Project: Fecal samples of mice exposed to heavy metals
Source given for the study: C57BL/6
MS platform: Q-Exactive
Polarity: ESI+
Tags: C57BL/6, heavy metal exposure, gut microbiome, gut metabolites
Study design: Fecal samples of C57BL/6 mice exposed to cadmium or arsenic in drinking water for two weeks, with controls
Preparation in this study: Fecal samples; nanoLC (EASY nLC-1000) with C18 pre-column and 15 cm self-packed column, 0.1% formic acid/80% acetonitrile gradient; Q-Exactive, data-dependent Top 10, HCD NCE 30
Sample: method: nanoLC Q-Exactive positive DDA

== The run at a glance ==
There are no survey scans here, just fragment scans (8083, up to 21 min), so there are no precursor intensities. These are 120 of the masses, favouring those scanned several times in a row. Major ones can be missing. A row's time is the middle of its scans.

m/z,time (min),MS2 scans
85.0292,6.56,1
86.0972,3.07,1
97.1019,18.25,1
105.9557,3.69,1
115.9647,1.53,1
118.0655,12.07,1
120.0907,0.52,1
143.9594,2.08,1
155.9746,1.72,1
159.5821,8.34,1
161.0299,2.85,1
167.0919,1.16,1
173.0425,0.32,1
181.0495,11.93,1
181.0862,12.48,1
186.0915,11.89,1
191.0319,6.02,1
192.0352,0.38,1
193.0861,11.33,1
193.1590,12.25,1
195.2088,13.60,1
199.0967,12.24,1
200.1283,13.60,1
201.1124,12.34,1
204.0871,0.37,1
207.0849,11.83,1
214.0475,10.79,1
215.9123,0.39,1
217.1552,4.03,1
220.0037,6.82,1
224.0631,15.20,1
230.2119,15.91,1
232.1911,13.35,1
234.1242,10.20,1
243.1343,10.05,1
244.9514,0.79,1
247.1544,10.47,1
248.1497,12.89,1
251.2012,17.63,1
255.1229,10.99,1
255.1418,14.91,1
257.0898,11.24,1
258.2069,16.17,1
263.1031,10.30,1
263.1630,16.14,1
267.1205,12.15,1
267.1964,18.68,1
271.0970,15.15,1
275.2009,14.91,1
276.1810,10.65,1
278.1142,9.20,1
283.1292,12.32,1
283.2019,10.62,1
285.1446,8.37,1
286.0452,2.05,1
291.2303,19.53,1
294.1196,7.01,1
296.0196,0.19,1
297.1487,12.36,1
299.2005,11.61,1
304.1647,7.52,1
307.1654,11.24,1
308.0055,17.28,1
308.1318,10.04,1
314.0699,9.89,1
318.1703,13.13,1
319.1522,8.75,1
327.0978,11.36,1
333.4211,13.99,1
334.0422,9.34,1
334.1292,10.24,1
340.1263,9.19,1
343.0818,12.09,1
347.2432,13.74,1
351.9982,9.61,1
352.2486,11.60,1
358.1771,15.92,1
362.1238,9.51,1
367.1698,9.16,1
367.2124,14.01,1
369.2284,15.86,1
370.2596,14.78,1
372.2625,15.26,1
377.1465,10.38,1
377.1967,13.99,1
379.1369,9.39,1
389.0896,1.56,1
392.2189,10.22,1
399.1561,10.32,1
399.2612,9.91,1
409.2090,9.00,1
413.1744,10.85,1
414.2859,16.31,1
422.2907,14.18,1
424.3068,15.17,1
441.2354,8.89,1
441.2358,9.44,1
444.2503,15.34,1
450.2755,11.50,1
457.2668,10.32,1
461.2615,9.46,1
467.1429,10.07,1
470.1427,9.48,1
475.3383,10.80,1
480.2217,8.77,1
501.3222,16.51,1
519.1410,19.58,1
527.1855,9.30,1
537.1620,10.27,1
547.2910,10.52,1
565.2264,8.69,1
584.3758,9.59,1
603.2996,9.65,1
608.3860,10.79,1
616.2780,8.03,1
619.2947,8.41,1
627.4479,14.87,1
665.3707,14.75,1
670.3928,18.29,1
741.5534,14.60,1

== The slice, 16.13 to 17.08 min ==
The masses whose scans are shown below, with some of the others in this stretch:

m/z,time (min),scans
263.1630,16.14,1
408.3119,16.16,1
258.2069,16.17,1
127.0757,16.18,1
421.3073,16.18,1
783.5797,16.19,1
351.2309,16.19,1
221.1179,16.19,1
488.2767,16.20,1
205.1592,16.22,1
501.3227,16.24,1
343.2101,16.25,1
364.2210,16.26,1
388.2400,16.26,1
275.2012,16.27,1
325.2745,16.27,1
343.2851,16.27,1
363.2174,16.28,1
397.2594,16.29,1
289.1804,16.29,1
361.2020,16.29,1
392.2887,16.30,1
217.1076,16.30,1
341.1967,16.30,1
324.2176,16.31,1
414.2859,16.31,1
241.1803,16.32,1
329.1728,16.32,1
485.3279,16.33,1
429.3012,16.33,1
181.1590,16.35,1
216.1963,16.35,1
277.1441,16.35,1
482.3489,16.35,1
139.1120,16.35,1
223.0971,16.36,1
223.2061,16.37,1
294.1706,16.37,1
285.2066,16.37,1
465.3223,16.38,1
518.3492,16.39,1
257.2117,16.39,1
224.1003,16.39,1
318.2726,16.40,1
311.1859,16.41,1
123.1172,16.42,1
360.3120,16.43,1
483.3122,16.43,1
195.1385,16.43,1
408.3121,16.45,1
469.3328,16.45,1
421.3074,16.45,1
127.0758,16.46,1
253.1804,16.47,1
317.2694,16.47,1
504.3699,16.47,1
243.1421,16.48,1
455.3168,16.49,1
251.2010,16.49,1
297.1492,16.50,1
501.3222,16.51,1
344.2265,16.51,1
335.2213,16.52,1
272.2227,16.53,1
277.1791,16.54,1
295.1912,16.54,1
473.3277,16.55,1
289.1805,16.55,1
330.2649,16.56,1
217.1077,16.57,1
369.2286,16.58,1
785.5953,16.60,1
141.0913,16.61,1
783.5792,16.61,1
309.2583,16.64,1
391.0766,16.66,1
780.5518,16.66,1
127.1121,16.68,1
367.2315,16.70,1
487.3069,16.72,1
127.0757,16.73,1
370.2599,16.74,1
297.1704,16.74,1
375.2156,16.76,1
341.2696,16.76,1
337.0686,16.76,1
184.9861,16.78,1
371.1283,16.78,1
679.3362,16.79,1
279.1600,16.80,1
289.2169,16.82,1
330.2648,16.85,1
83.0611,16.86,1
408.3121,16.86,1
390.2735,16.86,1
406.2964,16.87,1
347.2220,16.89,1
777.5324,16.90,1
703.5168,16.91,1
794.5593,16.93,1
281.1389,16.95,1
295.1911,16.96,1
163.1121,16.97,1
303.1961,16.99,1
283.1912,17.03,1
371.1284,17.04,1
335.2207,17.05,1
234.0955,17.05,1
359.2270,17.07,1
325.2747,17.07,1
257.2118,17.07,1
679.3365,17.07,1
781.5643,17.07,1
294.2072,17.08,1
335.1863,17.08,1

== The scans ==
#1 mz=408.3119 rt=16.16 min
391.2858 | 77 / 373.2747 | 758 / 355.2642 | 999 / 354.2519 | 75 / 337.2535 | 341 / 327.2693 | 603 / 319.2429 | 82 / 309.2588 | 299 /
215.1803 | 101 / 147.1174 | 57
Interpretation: Composition C24H42NO4+; not identified further. Estimated probability 1.00.
Assigned peaks:
391.2858 = C24H39O4+ (NH3 lost)
373.2747 = C24H37O3+ (H2O + NH3 lost)
355.2642 = C24H35O2+ (2 H2O + NH3 lost)
337.2535 = C24H33O+
327.2693 = C23H35O+
319.2429 = C24H31+
309.2588 = C23H33+
215.1803 = C16H23+ (C8H19NO4 lost)
147.1174 = C11H15+

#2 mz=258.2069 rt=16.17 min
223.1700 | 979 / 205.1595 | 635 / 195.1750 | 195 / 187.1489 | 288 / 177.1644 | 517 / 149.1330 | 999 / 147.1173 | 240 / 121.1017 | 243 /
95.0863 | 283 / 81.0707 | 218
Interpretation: Composition C14H28NO3+; not identified further. Estimated probability 1.00.
Assigned peaks:
223.1700 = C14H23O2+ (H2O + NH3 lost)
205.1595 = C14H21O+ (2 H2O + NH3 lost)
195.1750 = C13H23O+ (CH5NO2 lost)
187.1489 = C14H19+
177.1644 = C13H21+
149.1330 = C11H17+
147.1173 = C11H15+
121.1017 = C9H13+
95.0863 = C7H11+ (C7H17NO3 lost)
81.0707 = C6H9+ (C8H19NO3 lost)

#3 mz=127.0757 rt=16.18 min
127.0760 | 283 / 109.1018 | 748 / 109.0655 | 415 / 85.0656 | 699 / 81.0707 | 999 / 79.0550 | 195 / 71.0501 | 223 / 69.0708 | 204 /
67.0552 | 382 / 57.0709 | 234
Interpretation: Ion C7H11O2+, likely [M+H]+ of C7H10O2; structure open. Estimated probability 0.88.
Assigned peaks:
127.0760 = precursor
109.0655 = C7H9O+ (H2O lost)
85.0656 = C5H9O+ (C2H2O lost)
81.0707 = C6H9+ (CH2O2 lost)
79.0550 = C6H7+ (CH4O2 lost)
71.0501 = C4H7O+ (C3H4O lost)
69.0708 = C5H9+ (C2H2O2 lost)
67.0552 = C5H7+ (C2H4O2 lost)
57.0709 = C4H9+ (C3H2O2 lost)

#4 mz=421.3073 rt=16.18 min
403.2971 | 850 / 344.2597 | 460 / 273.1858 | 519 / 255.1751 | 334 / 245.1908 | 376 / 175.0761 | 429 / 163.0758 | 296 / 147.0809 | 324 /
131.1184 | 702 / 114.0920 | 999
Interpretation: Ion formula probably C24H41N2O4+. Estimated probability 0.89.
Assigned peaks:
403.2971 = C24H39N2O3+ (H2O lost)
344.2597 = C22H34NO2+ (C2H7NO2 lost)
273.1858 = C18H25O2+ (C6H16N2O2 lost)
245.1908 = C17H25O+ (C7H16N2O3 lost)
175.0761 = C11H11O2+
163.0758 = C10H11O2+
147.0809 = C10H11O+
131.1184 = C6H15N2O+
114.0920 = C6H12NO+

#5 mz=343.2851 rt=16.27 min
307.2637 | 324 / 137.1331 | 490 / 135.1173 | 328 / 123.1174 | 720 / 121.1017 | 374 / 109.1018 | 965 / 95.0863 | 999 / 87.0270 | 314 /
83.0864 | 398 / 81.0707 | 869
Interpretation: Ion C20H39O4+, likely [M+H]+ of C20H38O4; structure open. Estimated probability 0.73.
Assigned peaks:
307.2637 = C20H35O2+ (2 H2O lost)
137.1331 = C10H17+
135.1173 = C10H15+
123.1174 = C9H15+
121.1017 = C9H13+
109.1018 = C8H13+
95.0863 = C7H11+
83.0864 = C6H11+
81.0707 = C6H9+

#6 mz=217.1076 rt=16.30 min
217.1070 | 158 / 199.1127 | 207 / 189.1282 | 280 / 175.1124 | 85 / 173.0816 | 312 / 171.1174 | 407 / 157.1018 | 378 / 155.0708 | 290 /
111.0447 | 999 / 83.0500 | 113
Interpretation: Ion formula probably C10H17O5+. Estimated probability 0.89.
Assigned peaks:
217.1070 = precursor
173.0816 = C8H13O4+ (C2H4O lost)
155.0708 = C8H11O3+ (C2H6O2 lost)
111.0447 = C6H7O2+ (C4H10O3 lost)
83.0500 = C5H7O+ (C5H10O4 lost)
Chance of each structure:
Lactone G (AA-DEG), O=C1CCCCC(=O)OCCOCCO1 as [M+H]+ 0.09
bis(2-hydroxyethyl) hexanedioate, O=C(CCCCC(=O)OCCO)OCCO as [M+H-H2O]+ 0.04
6-[2-(2-hydroxyethoxy)ethoxy]-6-oxohexanoic acid, O=C(O)CCCCC(=O)OCCOCCO as [M+H-H2O]+ 0.04
none of these 0.83

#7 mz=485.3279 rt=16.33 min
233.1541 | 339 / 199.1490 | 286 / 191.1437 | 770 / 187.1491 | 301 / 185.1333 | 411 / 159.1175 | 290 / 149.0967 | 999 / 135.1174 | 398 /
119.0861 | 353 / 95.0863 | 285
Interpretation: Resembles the [M+H]+ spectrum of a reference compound (COC(=O)C1(C)CCC2(C)CCC3(C)C(=C2C1)CC(=O)C1C2(C)CCC(=O)C(C)(C)C2CCC13C, m/z 483.3469); the precursor differs by +O -CH2. That gives C30H44O5 ([M+H]+). Treat the relationship as a lead only.
Assigned peaks:
233.1541 = C15H21O2+
199.1490 = C15H19+
191.1437 = C13H19O+
187.1491 = C14H19+
159.1175 = C12H15+
149.0967 = C10H13O+
135.1174 = C10H15+
119.0861 = C9H11+
95.0863 = C7H11+

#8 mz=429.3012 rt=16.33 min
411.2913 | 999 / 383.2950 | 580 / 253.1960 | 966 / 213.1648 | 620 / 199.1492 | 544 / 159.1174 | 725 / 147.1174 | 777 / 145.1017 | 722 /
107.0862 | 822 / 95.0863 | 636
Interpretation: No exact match. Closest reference: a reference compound, CC(CCCC(CO)C(=O)O)C1CCC2C3C(O)CC4CC(O)CCC4(C)C3CC(O)C12C ([M+H-2H2O]+ 431.3156), shifted by -2.0157 (-H2). That gives C27H41O4+. The formula is firmer than the structure.
Assigned peaks:
411.2913 = C27H39O3+ (H2O lost)
253.1960 = C19H25+ (C8H16O4 lost)
213.1648 = C16H21+
199.1492 = C15H19+
159.1174 = C12H15+
147.1174 = C11H15+
145.1017 = C11H13+
107.0862 = C8H11+
95.0863 = C7H11+

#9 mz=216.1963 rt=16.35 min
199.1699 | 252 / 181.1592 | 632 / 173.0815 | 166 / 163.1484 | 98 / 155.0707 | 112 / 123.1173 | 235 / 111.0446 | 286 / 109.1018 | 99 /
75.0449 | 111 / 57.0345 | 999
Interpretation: Ion C12H26NO2+, likely [M+NH4]+ of C12H22O2; structure open. Estimated probability 0.99.
Assigned peaks:
199.1699 = C12H23O2+ (NH3 lost)
181.1592 = C12H21O+ (H2O + NH3 lost)
163.1484 = C12H19+ (2 H2O + NH3 lost)
123.1173 = C9H15+
109.1018 = C8H13+
75.0449 = C3H7O2+ (C9H19N lost)
57.0345 = C3H5O+ (C9H21NO lost)

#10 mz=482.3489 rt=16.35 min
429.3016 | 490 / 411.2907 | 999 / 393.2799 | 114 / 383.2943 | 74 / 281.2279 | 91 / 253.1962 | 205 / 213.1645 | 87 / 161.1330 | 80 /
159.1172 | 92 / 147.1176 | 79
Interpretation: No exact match. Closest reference: trihydroxycholestanoic acid, CC(CCCC(C)C1CCC2C3C(O)CC4CC(O)CCC4(C)C3CC(O)C12C)C(=O)O ([M+NH4]+ 468.3684), shifted by +13.9793 (+O -H2). That gives C27H44O6 ([M+NH4]+). Probably CH2 oxidized to a carbonyl; the site is not known. Treat the relationship as a lead only.
Assigned peaks:
429.3016 = C27H41O4+ (2 H2O + NH3 lost)
411.2907 = C27H39O3+
393.2799 = C27H37O2+
253.1962 = C19H25+
213.1645 = C16H21+
161.1330 = C12H17+
159.1172 = C12H15+
147.1176 = C11H15+

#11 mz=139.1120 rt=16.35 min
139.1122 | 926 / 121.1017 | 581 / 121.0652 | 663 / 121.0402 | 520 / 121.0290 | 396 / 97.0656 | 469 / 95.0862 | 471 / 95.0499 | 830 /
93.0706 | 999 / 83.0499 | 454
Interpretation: Ion C9H15O+, likely [M+H]+ of C9H14O; structure open. Estimated probability 0.83.
Assigned peaks:
139.1122 = precursor
121.1017 = C9H13+ (H2O lost)
97.0656 = C6H9O+ (C3H6 lost)
95.0862 = C7H11+ (C2H4O lost)
95.0499 = C6H7O+ (C3H8 lost)
93.0706 = C7H9+ (C2H6O lost)
83.0499 = C5H7O+ (C4H8 lost)

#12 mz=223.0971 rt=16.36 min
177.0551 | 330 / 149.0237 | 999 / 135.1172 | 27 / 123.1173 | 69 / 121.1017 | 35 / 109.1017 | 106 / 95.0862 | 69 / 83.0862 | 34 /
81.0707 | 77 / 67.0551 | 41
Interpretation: [M+H]+ of C12H14O4: Diethyl phthalate, CCOC(=O)c1ccccc1C(=O)OCC, or an isomer much like it. Estimated probability 0.90.
Assigned peaks:
177.0551 = C10H9O3+ (C2H6O lost)
149.0237 = C8H5O3+ (C4H10O lost)
123.1173 = C9H15+ (C3O4 lost)
109.1017 = C8H13+ (C4H2O4 lost)
95.0862 = C7H11+ (C5H4O4 lost)
81.0707 = C6H9+ (C6H6O4 lost)
67.0551 = C5H7+ (C7H8O4 lost)
Chance of each structure for C12H14O4 [M+H]+:
Diethyl phthalate, CCOC(=O)c1ccccc1C(=O)OCC 0.41
none of these 0.59

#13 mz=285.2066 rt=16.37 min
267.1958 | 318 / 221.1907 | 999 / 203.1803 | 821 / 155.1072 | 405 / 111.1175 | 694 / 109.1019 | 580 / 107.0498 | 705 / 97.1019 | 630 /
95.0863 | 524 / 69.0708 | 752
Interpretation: Composition C16H29O4+; not identified further. Estimated probability 0.99.
Assigned peaks:
267.1958 = C16H27O3+ (H2O lost)
221.1907 = C15H25O+ (CH2O2 + H2O lost)
203.1803 = C15H23+
155.1072 = C9H15O2+ (C7H14O2 lost)
111.1175 = C8H15+ (C8H14O4 lost)
109.1019 = C8H13+ (C8H16O4 lost)
107.0498 = C7H7O+
97.1019 = C7H13+ (C9H16O4 lost)
95.0863 = C7H11+ (C9H18O4 lost)
69.0708 = C5H9+

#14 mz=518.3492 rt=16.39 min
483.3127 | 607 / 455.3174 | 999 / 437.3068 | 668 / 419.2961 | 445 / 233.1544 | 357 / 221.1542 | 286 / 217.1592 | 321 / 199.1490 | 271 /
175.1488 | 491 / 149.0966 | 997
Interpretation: Composition C30H48NO6+; not identified further. Estimated probability 0.99.
Assigned peaks:
483.3127 = C30H43O5+ (H2O + NH3 lost)
455.3174 = C29H43O4+ (CH5NO2 lost)
437.3068 = C29H41O3+
419.2961 = C29H39O2+
233.1544 = C15H21O2+
221.1542 = C14H21O2+
217.1592 = C15H21O+
199.1490 = C15H19+
175.1488 = C13H19+
149.0966 = C10H13O+

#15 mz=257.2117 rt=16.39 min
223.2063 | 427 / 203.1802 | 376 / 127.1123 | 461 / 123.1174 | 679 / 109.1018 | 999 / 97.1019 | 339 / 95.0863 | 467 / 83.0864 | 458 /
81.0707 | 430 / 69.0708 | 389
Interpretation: Ion C15H29O3+, likely [M+H]+ of C15H28O3; structure open. Estimated probability 0.90.
Assigned peaks:
203.1802 = C15H23+ (3 H2O lost)
127.1123 = C8H15O+ (C7H14O2 lost)
123.1174 = C9H15+ (C6H14O3 lost)
109.1018 = C8H13+ (C7H16O3 lost)
97.1019 = C7H13+ (C8H16O3 lost)
95.0863 = C7H11+ (C8H18O3 lost)
83.0864 = C6H11+ (C9H18O3 lost)
81.0707 = C6H9+ (C9H20O3 lost)
69.0708 = C5H9+ (C10H20O3 lost)

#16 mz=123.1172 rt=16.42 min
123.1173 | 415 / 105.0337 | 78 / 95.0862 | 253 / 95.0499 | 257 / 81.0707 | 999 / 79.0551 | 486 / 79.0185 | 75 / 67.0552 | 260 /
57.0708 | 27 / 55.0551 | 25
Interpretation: Composition C9H15+; not identified further. A better scan would help confirm this. Estimated probability 0.97.
Assigned peaks:
123.1173 = precursor
95.0862 = C7H11+ (C2H4 lost)
81.0707 = C6H9+ (C3H6 lost)
79.0551 = C6H7+ (C3H8 lost)
67.0552 = C5H7+ (C4H8 lost)

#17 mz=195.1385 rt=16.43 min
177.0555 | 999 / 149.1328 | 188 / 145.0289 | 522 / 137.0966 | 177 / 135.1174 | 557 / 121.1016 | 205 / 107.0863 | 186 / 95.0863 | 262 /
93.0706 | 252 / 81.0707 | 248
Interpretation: Ion C12H19O2+, likely [M+H]+ of C12H18O2; structure open. Estimated probability 0.78.
Assigned peaks:
149.1328 = C11H17+ (CH2O2 lost)
137.0966 = C9H13O+ (C3H6O lost)
135.1174 = C10H15+ (C2H4O2 lost)
121.1016 = C9H13+ (C3H6O2 lost)
107.0863 = C8H11+ (C4H8O2 lost)
95.0863 = C7H11+ (C5H8O2 lost)
93.0706 = C7H9+ (C5H10O2 lost)
81.0707 = C6H9+ (C6H10O2 lost)
Chance of each structure for C12H18O2 [M+H]+:
C=C(C)C1CC=C(C)C(OC(C)=O)C1 0.18
Myrtenyl acetate, CC(=O)OCC1=CCC2CC1C2(C)C 0.05
none of these 0.77

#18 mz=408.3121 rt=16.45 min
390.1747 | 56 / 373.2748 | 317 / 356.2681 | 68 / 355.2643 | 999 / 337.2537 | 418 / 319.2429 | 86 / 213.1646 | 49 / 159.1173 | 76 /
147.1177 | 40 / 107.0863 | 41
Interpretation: [M+NH4]+ of C24H38O4; a weak lead is 7alpha-hydroxy-3-oxo-5beta-cholan-24-oate, CC(CCC(=O)O)C1CCC2C3C(O)CC4CC(=O)CCC4(C)C3CCC12C or something close to it. Estimated probability 0.67. Class: Steroids and steroid derivatives.
Assigned peaks:
373.2748 = C24H37O3+ (H2O + NH3 lost)
355.2643 = C24H35O2+ (2 H2O + NH3 lost)
337.2537 = C24H33O+
319.2429 = C24H31+
213.1646 = C16H21+
159.1173 = C12H15+
147.1177 = C11H15+
107.0863 = C8H11+

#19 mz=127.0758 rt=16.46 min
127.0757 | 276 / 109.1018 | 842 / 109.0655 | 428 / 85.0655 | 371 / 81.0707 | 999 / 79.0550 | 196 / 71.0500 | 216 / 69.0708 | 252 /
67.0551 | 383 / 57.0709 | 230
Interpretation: Ion C7H11O2+, likely [M+H]+ of C7H10O2; structure open. Estimated probability 0.88.
Assigned peaks:
127.0757 = precursor
109.0655 = C7H9O+ (H2O lost)
85.0655 = C5H9O+ (C2H2O lost)
81.0707 = C6H9+ (CH2O2 lost)
79.0550 = C6H7+ (CH4O2 lost)
71.0500 = C4H7O+ (C3H4O lost)
69.0708 = C5H9+ (C2H2O2 lost)
67.0551 = C5H7+ (C2H4O2 lost)
57.0709 = C4H9+ (C3H2O2 lost)

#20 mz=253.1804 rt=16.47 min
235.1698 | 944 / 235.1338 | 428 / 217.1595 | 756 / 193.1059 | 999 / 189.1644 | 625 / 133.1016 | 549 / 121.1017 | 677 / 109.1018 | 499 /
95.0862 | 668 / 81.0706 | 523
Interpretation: Ion C15H25O3+, likely [M+H]+ of C15H24O3; structure open. Estimated probability 0.84.
Assigned peaks:
235.1698 = C15H23O2+ (H2O lost)
217.1595 = C15H21O+ (2 H2O lost)
189.1644 = C14H21+ (CH2O2 + H2O lost)
133.1016 = C10H13+ (C5H12O3 lost)
121.1017 = C9H13+ (C6H12O3 lost)
109.1018 = C8H13+ (C7H12O3 lost)
95.0862 = C7H11+ (C8H14O3 lost)
81.0706 = C6H9+ (C9H16O3 lost)
Chance of each structure for C15H24O3 [M+H]+:
7-methylidene-10-oxo-4-propan-2-ylundec-5-enoic acid, C=C(C=CC(CCC(=O)O)C(C)C)CCC(C)=O 0.07
1-oxacyclohexadec-12-ene-2,16-dione, O=C1CCC=CCCCCCCCCCC(=O)O1 0.06
9-(3,5-dimethylfuran-2-yl)-nonanoic acid, Cc1cc(C)c(CCCCCCCCC(=O)O)o1 0.03
none of these 0.84

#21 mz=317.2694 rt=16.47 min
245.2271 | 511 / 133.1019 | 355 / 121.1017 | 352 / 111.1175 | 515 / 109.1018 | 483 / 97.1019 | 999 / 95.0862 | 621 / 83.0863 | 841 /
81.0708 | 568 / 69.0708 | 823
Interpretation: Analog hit: Methyl 12-hydroxyoctadecanoate | CCCCCCC(O)CCCCCCCCCCC(=O)OC | [M+H]+ | delta +1.9793 | +O -CH2. Ion C18H37O4+, neutral C18H36O4. Treat the relationship as a lead only.
Assigned peaks:
121.1017 = C9H13+
111.1175 = C8H15+
109.1018 = C8H13+
97.1019 = C7H13+
95.0862 = C7H11+
83.0863 = C6H11+
81.0708 = C6H9+
69.0708 = C5H9+

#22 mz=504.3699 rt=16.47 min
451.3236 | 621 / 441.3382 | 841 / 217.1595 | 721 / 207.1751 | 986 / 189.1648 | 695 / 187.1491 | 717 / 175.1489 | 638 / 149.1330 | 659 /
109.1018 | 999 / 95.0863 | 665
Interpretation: Composition C30H50NO5+; not identified further. Estimated probability 0.99.
Assigned peaks:
451.3236 = C30H43O3+ (2 H2O + NH3 lost)
441.3382 = C29H45O3+ (CH5NO2 lost)
217.1595 = C15H21O+
207.1751 = C14H23O+
189.1648 = C14H21+
187.1491 = C14H19+
175.1489 = C13H19+
149.1330 = C11H17+
109.1018 = C8H13+
95.0863 = C7H11+

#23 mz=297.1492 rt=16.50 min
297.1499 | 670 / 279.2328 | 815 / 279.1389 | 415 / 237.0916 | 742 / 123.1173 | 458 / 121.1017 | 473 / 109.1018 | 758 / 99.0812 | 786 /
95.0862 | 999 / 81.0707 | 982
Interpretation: Composition C19H21O3+; not identified further. Estimated probability 0.99.
Assigned peaks:
297.1499 = precursor
279.1389 = C19H19O2+ (H2O lost)
237.0916 = C16H13O2+ (C3H8O lost)
123.1173 = C9H15+ (C10H6O3 lost)
121.1017 = C9H13+ (C10H8O3 lost)
109.1018 = C8H13+ (C11H8O3 lost)
99.0812 = C6H11O+ (C13H10O2 lost)
95.0862 = C7H11+
81.0707 = C6H9+

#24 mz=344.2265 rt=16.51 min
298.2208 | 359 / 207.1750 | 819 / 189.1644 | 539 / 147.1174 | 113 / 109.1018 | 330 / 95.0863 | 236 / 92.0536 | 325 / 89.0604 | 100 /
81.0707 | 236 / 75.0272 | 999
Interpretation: Ion C18H34NO3S+, likely [M+H]+ of C18H33NO3S; structure open. Estimated probability 0.93.
Assigned peaks:
298.2208 = C17H32NOS+ (CH2O2 lost)
207.1750 = C14H23O+ (C4H11NO2S lost)
189.1644 = C14H21+
147.1174 = C11H15+
109.1018 = C8H13+
95.0863 = C7H11+
92.0536 = C3H10NS+
81.0707 = C6H9+
75.0272 = C3H7S+

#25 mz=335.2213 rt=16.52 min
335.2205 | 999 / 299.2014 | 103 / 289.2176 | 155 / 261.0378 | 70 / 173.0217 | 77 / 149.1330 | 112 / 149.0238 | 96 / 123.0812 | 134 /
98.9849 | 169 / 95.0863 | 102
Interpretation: Composition C18H32NaO4+; not identified further. This ion alone may not settle the call. Estimated probability 0.95.
Assigned peaks:
335.2205 = precursor
149.1330 = C11H17+ (C7H15NaO4 lost)
123.0812 = C8H11O+
95.0863 = C7H11+

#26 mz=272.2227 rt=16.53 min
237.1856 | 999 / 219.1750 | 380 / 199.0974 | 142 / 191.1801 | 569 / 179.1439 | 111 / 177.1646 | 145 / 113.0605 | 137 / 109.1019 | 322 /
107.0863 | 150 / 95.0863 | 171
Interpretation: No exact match. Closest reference: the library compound, C=CC(C)(O)CCC=C(C)C1CC=C(C)C(=O)O1 ([M+NH4]+ 268.1907), shifted by +4.0313 (+H4). Likely C15H26O3, observed as [M+NH4]+. The link is tentative.
Assigned peaks:
237.1856 = C15H25O2+ (H2O + NH3 lost)
219.1750 = C15H23O+ (2 H2O + NH3 lost)
191.1801 = C14H23+
177.1646 = C13H21+
113.0605 = C6H9O2+ (C9H21NO lost)
109.1019 = C8H13+ (C7H17NO3 lost)
107.0863 = C8H11+
95.0863 = C7H11+ (C8H19NO3 lost)

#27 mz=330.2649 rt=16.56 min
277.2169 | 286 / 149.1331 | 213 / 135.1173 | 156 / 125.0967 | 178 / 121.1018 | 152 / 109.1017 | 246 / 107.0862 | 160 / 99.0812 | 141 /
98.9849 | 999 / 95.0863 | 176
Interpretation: Ion C18H36NO4+, likely [M+NH4]+ of C18H32O4; structure open. Estimated probability 0.92.
Assigned peaks:
277.2169 = C18H29O2+ (2 H2O + NH3 lost)
149.1331 = C11H17+
135.1173 = C10H15+
125.0967 = C8H13O+
121.1018 = C9H13+
109.1017 = C8H13+
107.0862 = C8H11+
99.0812 = C6H11O+
95.0863 = C7H11+

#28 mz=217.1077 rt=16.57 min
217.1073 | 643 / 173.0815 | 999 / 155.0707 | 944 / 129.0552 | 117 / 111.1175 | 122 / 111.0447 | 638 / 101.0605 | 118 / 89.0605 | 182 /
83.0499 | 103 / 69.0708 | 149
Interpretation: [M+H]+ of C10H16O5; best candidate, uncertain: Lactone G (AA-DEG), O=C1CCCCC(=O)OCCOCCO1. Estimated probability 0.60.
Assigned peaks:
217.1073 = precursor
173.0815 = C8H13O4+ (C2H4O lost)
155.0707 = C8H11O3+ (C2H6O2 lost)
129.0552 = C6H9O3+ (C4H8O2 lost)
111.1175 = C8H15+ (C2H2O5 lost)
111.0447 = C6H7O2+ (C4H10O3 lost)
101.0605 = C5H9O2+ (C5H8O3 lost)
89.0605 = C4H9O2+ (C6H8O3 lost)
83.0499 = C5H7O+ (C5H10O4 lost)
69.0708 = C5H9+ (C5H8O5 lost)
Chance of each structure for C10H16O5 [M+H]+:
Lactone G (AA-DEG), O=C1CCCCC(=O)OCCOCCO1 0.60
none of these 0.40

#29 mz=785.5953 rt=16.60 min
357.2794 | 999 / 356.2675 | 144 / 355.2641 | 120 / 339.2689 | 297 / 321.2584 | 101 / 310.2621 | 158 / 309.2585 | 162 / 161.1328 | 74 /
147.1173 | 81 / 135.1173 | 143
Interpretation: Composition C48H81O8+; not identified further. Estimated probability 1.00.
Assigned peaks:
357.2794 = C24H37O2+
355.2641 = C24H35O2+
339.2689 = C24H35O+
321.2584 = C24H33+
309.2585 = C23H33+
161.1328 = C12H17+
147.1173 = C11H15+
135.1173 = C10H15+

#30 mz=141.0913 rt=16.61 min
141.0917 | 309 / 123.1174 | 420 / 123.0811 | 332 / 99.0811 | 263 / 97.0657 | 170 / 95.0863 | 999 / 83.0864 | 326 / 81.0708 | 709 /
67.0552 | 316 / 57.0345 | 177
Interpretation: Ion C8H13O2+, likely [M+H]+ of C8H12O2; structure open. Estimated probability 0.82.
Assigned peaks:
141.0917 = precursor
123.0811 = C8H11O+ (H2O lost)
99.0811 = C6H11O+ (C2H2O lost)
97.0657 = C6H9O+ (C2H4O lost)
95.0863 = C7H11+ (CH2O2 lost)
83.0864 = C6H11+ (C2H2O2 lost)
81.0708 = C6H9+ (C2H4O2 lost)
67.0552 = C5H7+ (C3H6O2 lost)
57.0345 = C3H5O+ (C5H8O lost)

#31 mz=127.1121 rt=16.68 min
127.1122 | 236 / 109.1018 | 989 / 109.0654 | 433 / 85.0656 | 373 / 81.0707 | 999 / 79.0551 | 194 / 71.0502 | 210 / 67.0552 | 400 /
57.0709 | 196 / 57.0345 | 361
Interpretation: Ion C8H15O+, likely [M+H]+ of C8H14O; structure open. Estimated probability 0.86.
Assigned peaks:
127.1122 = precursor
109.1018 = C8H13+ (H2O lost)
85.0656 = C5H9O+ (C3H6 lost)
81.0707 = C6H9+ (C2H6O lost)
79.0551 = C6H7+
71.0502 = C4H7O+ (C4H8 lost)
67.0552 = C5H7+ (C3H8O lost)
57.0709 = C4H9+ (C4H6O lost)
57.0345 = C3H5O+ (C5H10 lost)

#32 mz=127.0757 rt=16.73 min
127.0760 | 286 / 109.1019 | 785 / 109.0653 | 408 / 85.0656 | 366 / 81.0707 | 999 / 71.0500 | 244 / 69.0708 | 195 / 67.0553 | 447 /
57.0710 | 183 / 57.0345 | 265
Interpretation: Ion C7H11O2+, likely [M+H]+ of C7H10O2; structure open. Estimated probability 0.88.
Assigned peaks:
127.0760 = precursor
109.0653 = C7H9O+ (H2O lost)
85.0656 = C5H9O+ (C2H2O lost)
81.0707 = C6H9+ (CH2O2 lost)
71.0500 = C4H7O+ (C3H4O lost)
69.0708 = C5H9+ (C2H2O2 lost)
67.0553 = C5H7+ (C2H4O2 lost)
57.0710 = C4H9+ (C3H2O2 lost)
57.0345 = C3H5O+ (C4H6O lost)

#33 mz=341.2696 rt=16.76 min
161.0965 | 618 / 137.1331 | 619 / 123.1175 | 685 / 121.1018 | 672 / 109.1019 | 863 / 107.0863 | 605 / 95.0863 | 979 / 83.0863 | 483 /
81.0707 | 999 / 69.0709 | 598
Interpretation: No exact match. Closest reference: FA 20:3 ([M+H]+ 307.2632), shifted by +34.0055 (+H2O2). That gives C20H36O4 ([M+H]+). The scaffold is a hypothesis.
Assigned peaks:
137.1331 = C10H17+
123.1175 = C9H15+
121.1018 = C9H13+
109.1019 = C8H13+
107.0863 = C8H11+
95.0863 = C7H11+
83.0863 = C6H11+
81.0707 = C6H9+
69.0709 = C5H9+

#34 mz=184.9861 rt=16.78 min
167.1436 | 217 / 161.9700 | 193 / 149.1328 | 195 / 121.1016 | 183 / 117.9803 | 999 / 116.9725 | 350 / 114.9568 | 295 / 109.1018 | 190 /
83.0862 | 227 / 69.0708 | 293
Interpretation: No annotation.

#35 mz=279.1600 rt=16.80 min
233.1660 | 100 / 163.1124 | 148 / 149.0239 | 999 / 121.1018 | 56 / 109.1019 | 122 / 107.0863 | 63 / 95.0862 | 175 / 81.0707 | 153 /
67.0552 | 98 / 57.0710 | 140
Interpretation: [M+H]+ of C16H22O4; a weak lead is Dibutyl phthalate, CCCCOC(=O)c1ccccc1C(=O)OCCCC or something close to it. Estimated probability 0.65.
Assigned peaks:
163.1124 = C11H15O+ (C5H8O3 lost)
149.0239 = C8H5O3+ (C8H18O lost)
121.1018 = C9H13+ (C7H10O4 lost)
109.1019 = C8H13+ (C8H10O4 lost)
107.0863 = C8H11+ (C8H12O4 lost)
95.0862 = C7H11+ (C9H12O4 lost)
81.0707 = C6H9+ (C10H14O4 lost)
67.0552 = C5H7+
57.0710 = C4H9+

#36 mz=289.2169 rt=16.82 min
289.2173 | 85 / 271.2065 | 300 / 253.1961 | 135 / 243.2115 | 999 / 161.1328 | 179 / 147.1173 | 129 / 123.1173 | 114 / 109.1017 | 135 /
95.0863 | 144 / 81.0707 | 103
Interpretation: Composition C19H29O2+; not identified further. Estimated probability 1.00.
Assigned peaks:
289.2173 = precursor
271.2065 = C19H27O+ (H2O lost)
253.1961 = C19H25+ (2 H2O lost)
243.2115 = C18H27+ (CH2O2 lost)
161.1328 = C12H17+ (C7H12O2 lost)
147.1173 = C11H15+ (C8H14O2 lost)
123.1173 = C9H15+ (C10H14O2 lost)
109.1017 = C8H13+ (C11H16O2 lost)
95.0863 = C7H11+ (C12H18O2 lost)
81.0707 = C6H9+

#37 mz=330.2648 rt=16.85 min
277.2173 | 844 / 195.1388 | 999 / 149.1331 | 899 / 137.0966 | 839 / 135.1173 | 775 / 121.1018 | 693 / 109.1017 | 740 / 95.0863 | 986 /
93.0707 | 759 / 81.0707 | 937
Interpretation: Ion C18H36NO4+, likely [M+NH4]+ of C18H32O4; structure open. Estimated probability 0.74.
Assigned peaks:
277.2173 = C18H29O2+ (2 H2O + NH3 lost)
149.1331 = C11H17+
137.0966 = C9H13O+
135.1173 = C10H15+
121.1018 = C9H13+
109.1017 = C8H13+
95.0863 = C7H11+
93.0707 = C7H9+
81.0707 = C6H9+

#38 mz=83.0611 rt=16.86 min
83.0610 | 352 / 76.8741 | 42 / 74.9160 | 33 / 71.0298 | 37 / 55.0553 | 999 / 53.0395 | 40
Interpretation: Ion C4H7N2+, likely [M+H]+ of C4H6N2; structure open.

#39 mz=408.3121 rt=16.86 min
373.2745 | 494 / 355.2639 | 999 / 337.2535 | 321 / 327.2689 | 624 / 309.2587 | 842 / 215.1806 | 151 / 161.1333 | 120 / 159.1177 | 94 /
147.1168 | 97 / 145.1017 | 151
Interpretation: Composition C24H42NO4+; not identified further. Estimated probability 1.00. Class: Steroids and steroid derivatives.
Assigned peaks:
373.2745 = C24H37O3+ (H2O + NH3 lost)
355.2639 = C24H35O2+ (2 H2O + NH3 lost)
337.2535 = C24H33O+
327.2689 = C23H35O+
309.2587 = C23H33+
215.1806 = C16H23+ (C8H19NO4 lost)
161.1333 = C12H17+
159.1177 = C12H15+
147.1168 = C11H15+
145.1017 = C11H13+

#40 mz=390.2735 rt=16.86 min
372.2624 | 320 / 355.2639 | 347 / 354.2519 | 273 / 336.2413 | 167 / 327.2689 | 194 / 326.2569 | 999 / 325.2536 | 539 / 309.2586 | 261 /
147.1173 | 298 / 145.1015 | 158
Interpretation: Composition C24H37O4+; not identified further. The selected precursor is its M+1 isotope peak.

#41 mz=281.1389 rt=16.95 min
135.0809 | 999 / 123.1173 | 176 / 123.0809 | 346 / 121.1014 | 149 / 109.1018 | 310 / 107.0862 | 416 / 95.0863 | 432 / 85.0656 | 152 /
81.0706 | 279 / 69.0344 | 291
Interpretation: Composition C15H21O5+; not identified further. Estimated probability 0.99.
Assigned peaks:
135.0809 = C9H11O+ (C6H10O4 lost)
123.1173 = C9H15+ (C6H6O5 lost)
123.0809 = C8H11O+ (C7H10O4 lost)
121.1014 = C9H13+ (C6H8O5 lost)
109.1018 = C8H13+ (C7H8O5 lost)
107.0862 = C8H11+ (C7H10O5 lost)
95.0863 = C7H11+ (C8H10O5 lost)
85.0656 = C5H9O+ (C10H12O4 lost)
81.0706 = C6H9+
69.0344 = C4H5O+

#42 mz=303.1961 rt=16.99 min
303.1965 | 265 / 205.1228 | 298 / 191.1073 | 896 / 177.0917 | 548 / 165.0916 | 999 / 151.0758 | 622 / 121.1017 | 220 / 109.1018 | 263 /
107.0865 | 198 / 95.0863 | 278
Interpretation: Composition C19H27O3+; not identified further. Estimated probability 0.99.
Assigned peaks:
303.1965 = precursor
205.1228 = C13H17O2+ (C6H10O lost)
191.1073 = C12H15O2+ (C7H12O lost)
177.0917 = C11H13O2+ (C8H14O lost)
165.0916 = C10H13O2+ (C9H14O lost)
151.0758 = C9H11O2+ (C10H16O lost)
121.1017 = C9H13+ (C10H14O3 lost)
109.1018 = C8H13+ (C11H14O3 lost)
107.0865 = C8H11+ (C11H16O3 lost)
95.0863 = C7H11+

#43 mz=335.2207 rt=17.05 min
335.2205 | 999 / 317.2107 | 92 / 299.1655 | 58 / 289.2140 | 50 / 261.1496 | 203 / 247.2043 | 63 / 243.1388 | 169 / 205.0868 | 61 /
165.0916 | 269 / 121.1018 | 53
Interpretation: Composition C18H32NaO4+; not identified further. This ion alone may not settle the call. Estimated probability 0.92.
Assigned peaks:
335.2205 = precursor
317.2107 = C18H30NaO3+ (H2O lost)
289.2140 = C17H30NaO2+ (CH2O2 lost)
247.2043 = C15H28NaO+ (C3H4O3 lost)
165.0916 = C10H13O2+
121.1018 = C9H13+

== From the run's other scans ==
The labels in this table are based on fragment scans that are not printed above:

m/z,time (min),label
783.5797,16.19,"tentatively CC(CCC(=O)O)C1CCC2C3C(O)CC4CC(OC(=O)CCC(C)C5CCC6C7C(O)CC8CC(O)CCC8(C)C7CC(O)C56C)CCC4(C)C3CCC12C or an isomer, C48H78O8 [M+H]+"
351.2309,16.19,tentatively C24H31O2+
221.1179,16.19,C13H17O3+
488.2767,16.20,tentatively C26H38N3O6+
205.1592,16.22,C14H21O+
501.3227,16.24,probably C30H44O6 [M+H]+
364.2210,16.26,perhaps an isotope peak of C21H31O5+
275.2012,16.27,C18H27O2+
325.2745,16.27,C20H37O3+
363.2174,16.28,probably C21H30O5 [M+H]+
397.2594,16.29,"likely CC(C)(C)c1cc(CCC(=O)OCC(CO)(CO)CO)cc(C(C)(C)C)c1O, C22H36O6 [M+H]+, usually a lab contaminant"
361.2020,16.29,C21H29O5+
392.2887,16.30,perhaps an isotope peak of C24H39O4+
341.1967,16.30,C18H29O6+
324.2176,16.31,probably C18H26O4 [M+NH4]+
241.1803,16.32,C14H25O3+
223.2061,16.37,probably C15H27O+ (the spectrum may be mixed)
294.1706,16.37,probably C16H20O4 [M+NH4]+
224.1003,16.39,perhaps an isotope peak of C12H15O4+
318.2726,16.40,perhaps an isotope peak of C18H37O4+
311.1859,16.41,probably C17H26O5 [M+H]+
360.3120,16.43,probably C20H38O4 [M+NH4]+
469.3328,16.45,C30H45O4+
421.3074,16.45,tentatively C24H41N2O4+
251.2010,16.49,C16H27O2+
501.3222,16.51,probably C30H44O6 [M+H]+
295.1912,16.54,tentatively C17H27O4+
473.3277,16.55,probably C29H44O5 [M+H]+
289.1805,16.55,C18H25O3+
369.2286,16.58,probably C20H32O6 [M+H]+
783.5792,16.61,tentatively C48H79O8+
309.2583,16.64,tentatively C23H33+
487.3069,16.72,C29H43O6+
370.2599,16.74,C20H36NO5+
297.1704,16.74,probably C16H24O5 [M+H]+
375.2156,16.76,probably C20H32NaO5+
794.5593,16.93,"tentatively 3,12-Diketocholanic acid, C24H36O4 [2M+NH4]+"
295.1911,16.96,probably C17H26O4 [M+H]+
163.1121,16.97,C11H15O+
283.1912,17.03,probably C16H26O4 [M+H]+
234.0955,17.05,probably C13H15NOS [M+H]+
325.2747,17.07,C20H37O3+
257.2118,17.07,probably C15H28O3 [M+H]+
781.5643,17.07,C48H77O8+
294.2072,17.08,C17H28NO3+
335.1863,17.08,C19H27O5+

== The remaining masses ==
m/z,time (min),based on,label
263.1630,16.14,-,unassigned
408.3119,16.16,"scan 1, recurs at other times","C24H42NO4+ (perhaps background, or a peak's tail)"
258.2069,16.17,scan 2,C14H28NO3+
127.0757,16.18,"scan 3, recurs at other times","probably C7H10O2 [M+H]+ (perhaps background, or a peak's tail)"
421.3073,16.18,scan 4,tentatively C24H41N2O4+
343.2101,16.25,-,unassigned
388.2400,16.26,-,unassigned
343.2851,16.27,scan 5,probably C20H38O4 [M+H]+
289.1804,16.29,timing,probably [M+H-H2O]+ of the molecule that gives 324.2176 (C18H26O4)
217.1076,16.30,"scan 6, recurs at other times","tentatively C10H17O5+ (perhaps background, or a peak's tail)"
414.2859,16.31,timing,"probably [M+NH4]+ of the molecule that gives 397.2594 (C22H36O6), usually a lab contaminant"
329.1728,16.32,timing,probably [M+Na]+ of the molecule that gives 324.2176 (C18H26O4)
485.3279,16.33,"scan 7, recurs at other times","probably C30H44O5 [M+H]+ (perhaps background, or a peak's tail)"
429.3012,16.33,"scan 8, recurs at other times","C27H41O4+ (perhaps background, or a peak's tail)"
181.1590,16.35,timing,probably [M+H-H2O]+ of the molecule that gives 216.1963 (C12H22O2)
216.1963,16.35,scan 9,probably C12H22O2 [M+NH4]+
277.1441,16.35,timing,probably [M+H]+ of the molecule that gives 294.1706 (C16H20O4)
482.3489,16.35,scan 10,probably C27H44O6 [M+NH4]+
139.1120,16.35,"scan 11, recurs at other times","probably C9H14O [M+H]+ (perhaps background, or a peak's tail)"
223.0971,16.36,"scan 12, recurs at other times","Diethyl phthalate or an isomer, C12H14O4 [M+H]+, usually a lab contaminant (perhaps background, or a peak's tail)"
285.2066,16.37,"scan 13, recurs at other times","C16H29O4+ (perhaps background, or a peak's tail)"
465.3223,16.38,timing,probably [M+H]+ of the molecule that gives 482.3489 (C27H44O6)
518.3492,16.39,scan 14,C30H48NO6+
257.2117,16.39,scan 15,probably C15H28O3 [M+H]+
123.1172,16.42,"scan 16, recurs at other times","probably C9H15+ (perhaps background, or a peak's tail)"
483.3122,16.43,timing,probably [M+H-H2O]+ of the molecule that gives 501.3222 (C30H44O6)
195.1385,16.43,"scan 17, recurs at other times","probably C12H18O2 [M+H]+ (perhaps background, or a peak's tail)"
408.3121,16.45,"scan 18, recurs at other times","tentatively 7alpha-hydroxy-3-oxo-5beta-cholan-24-oate or an isomer, C24H38O4 [M+NH4]+ (perhaps background, or a peak's tail)"
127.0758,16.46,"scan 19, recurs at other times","probably C7H10O2 [M+H]+ (perhaps background, or a peak's tail)"
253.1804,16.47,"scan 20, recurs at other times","probably C15H24O3 [M+H]+ (perhaps background, or a peak's tail)"
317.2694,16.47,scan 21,probably C18H36O4 [M+H]+
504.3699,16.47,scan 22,C30H50NO5+
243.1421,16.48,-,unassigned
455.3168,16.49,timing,probably [M+H-H2O]+ of the molecule that gives 473.3277 (C29H44O5)
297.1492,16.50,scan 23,C19H21O3+
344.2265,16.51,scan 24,probably C18H33NO3S [M+H]+
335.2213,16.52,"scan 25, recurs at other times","probably C18H32NaO4+ (perhaps background, or a peak's tail)"
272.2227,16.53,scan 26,probably C15H26O3 [M+NH4]+
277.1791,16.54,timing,probably [M+Na]+ of the molecule that gives 272.2227 (C15H26O3)
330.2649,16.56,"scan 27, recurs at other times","probably C18H32O4 [M+NH4]+ (perhaps background, or a peak's tail)"
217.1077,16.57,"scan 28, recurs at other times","tentatively Lactone G (AA-DEG), C10H16O5 [M+H]+, usually a lab contaminant (perhaps background, or a peak's tail)"
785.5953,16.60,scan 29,C48H81O8+
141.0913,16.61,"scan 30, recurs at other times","probably C8H12O2 [M+H]+ (perhaps background, or a peak's tail)"
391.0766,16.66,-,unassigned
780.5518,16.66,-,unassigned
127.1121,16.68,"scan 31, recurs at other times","probably C8H14O [M+H]+ (perhaps background, or a peak's tail)"
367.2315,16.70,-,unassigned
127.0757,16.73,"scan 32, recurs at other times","probably C7H10O2 [M+H]+ (perhaps background, or a peak's tail)"
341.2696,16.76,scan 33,probably C20H36O4 [M+H]+
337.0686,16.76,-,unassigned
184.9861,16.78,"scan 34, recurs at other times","unassigned (perhaps background, or a peak's tail)"
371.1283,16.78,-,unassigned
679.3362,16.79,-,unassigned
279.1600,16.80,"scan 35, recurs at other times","tentatively Dibutyl phthalate or an isomer, C16H22O4 [M+H]+, usually a lab contaminant (perhaps background, or a peak's tail)"
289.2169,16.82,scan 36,C19H29O2+
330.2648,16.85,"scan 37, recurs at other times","probably C18H32O4 [M+NH4]+ (perhaps background, or a peak's tail)"
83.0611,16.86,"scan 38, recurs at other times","probably C4H6N2 [M+H]+ (perhaps background, or a peak's tail)"
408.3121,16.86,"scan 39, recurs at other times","C24H42NO4+ (perhaps background, or a peak's tail)"
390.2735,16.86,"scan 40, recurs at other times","perhaps an isotope peak of C24H37O4+ (perhaps background, or a peak's tail)"
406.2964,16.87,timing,"probably [M+NH4]+ of the molecule that gives 794.5593 (tentatively 3,12-Diketocholanic acid)"
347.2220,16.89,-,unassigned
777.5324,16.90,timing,"probably [2M+H]+ of the molecule that gives 794.5593 (tentatively 3,12-Diketocholanic acid)"
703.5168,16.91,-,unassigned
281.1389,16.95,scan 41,C15H21O5+
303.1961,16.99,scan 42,C19H27O3+
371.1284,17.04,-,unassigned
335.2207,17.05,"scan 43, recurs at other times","probably C18H32NaO4+ (perhaps background, or a peak's tail)"
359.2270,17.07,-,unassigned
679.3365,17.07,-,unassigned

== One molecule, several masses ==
- At 16.29 min, 2 masses probably come from one molecule, likely CC(C)(C)c1cc(CCC(=O)OCC(CO)(CO)CO)cc(C(C)(C)C)c1O (C22H36O6), usually a lab contaminant: 397.2594 [M+H]+ and 414.2859 [M+NH4]+.
- At 16.31 min, 3 masses probably come from one molecule, C18H26O4: 324.2176 [M+NH4]+, 329.1728 [M+Na]+ and 289.1804 [M+H-H2O]+.
- At 16.35 min, 2 masses probably come from one molecule, C12H22O2: 216.1963 [M+NH4]+ and 181.1590 [M+H-H2O]+.
- At 16.35 min, 2 masses probably come from one molecule, C27H44O6: 482.3489 [M+NH4]+ and 465.3223 [M+H]+.
- At 16.37 min, 2 masses probably come from one molecule, C16H20O4: 294.1706 [M+NH4]+ and 277.1441 [M+H]+.
- At 16.51 min, 2 masses probably come from one molecule, C30H44O6: 501.3222 [M+H]+ and 483.3122 [M+H-H2O]+.
- At 16.53 min, 2 masses probably come from one molecule, C15H26O3: 272.2227 [M+NH4]+ and 277.1791 [M+Na]+.
- At 16.55 min, 2 masses probably come from one molecule, C29H44O5: 473.3277 [M+H]+ and 455.3168 [M+H-H2O]+.
- At 16.93 min, 3 masses probably come from one molecule, tentatively 3,12-Diketocholanic acid (C24H36O4): 794.5593 [2M+NH4]+, 406.2964 [M+NH4]+ and 777.5324 [2M+H]+.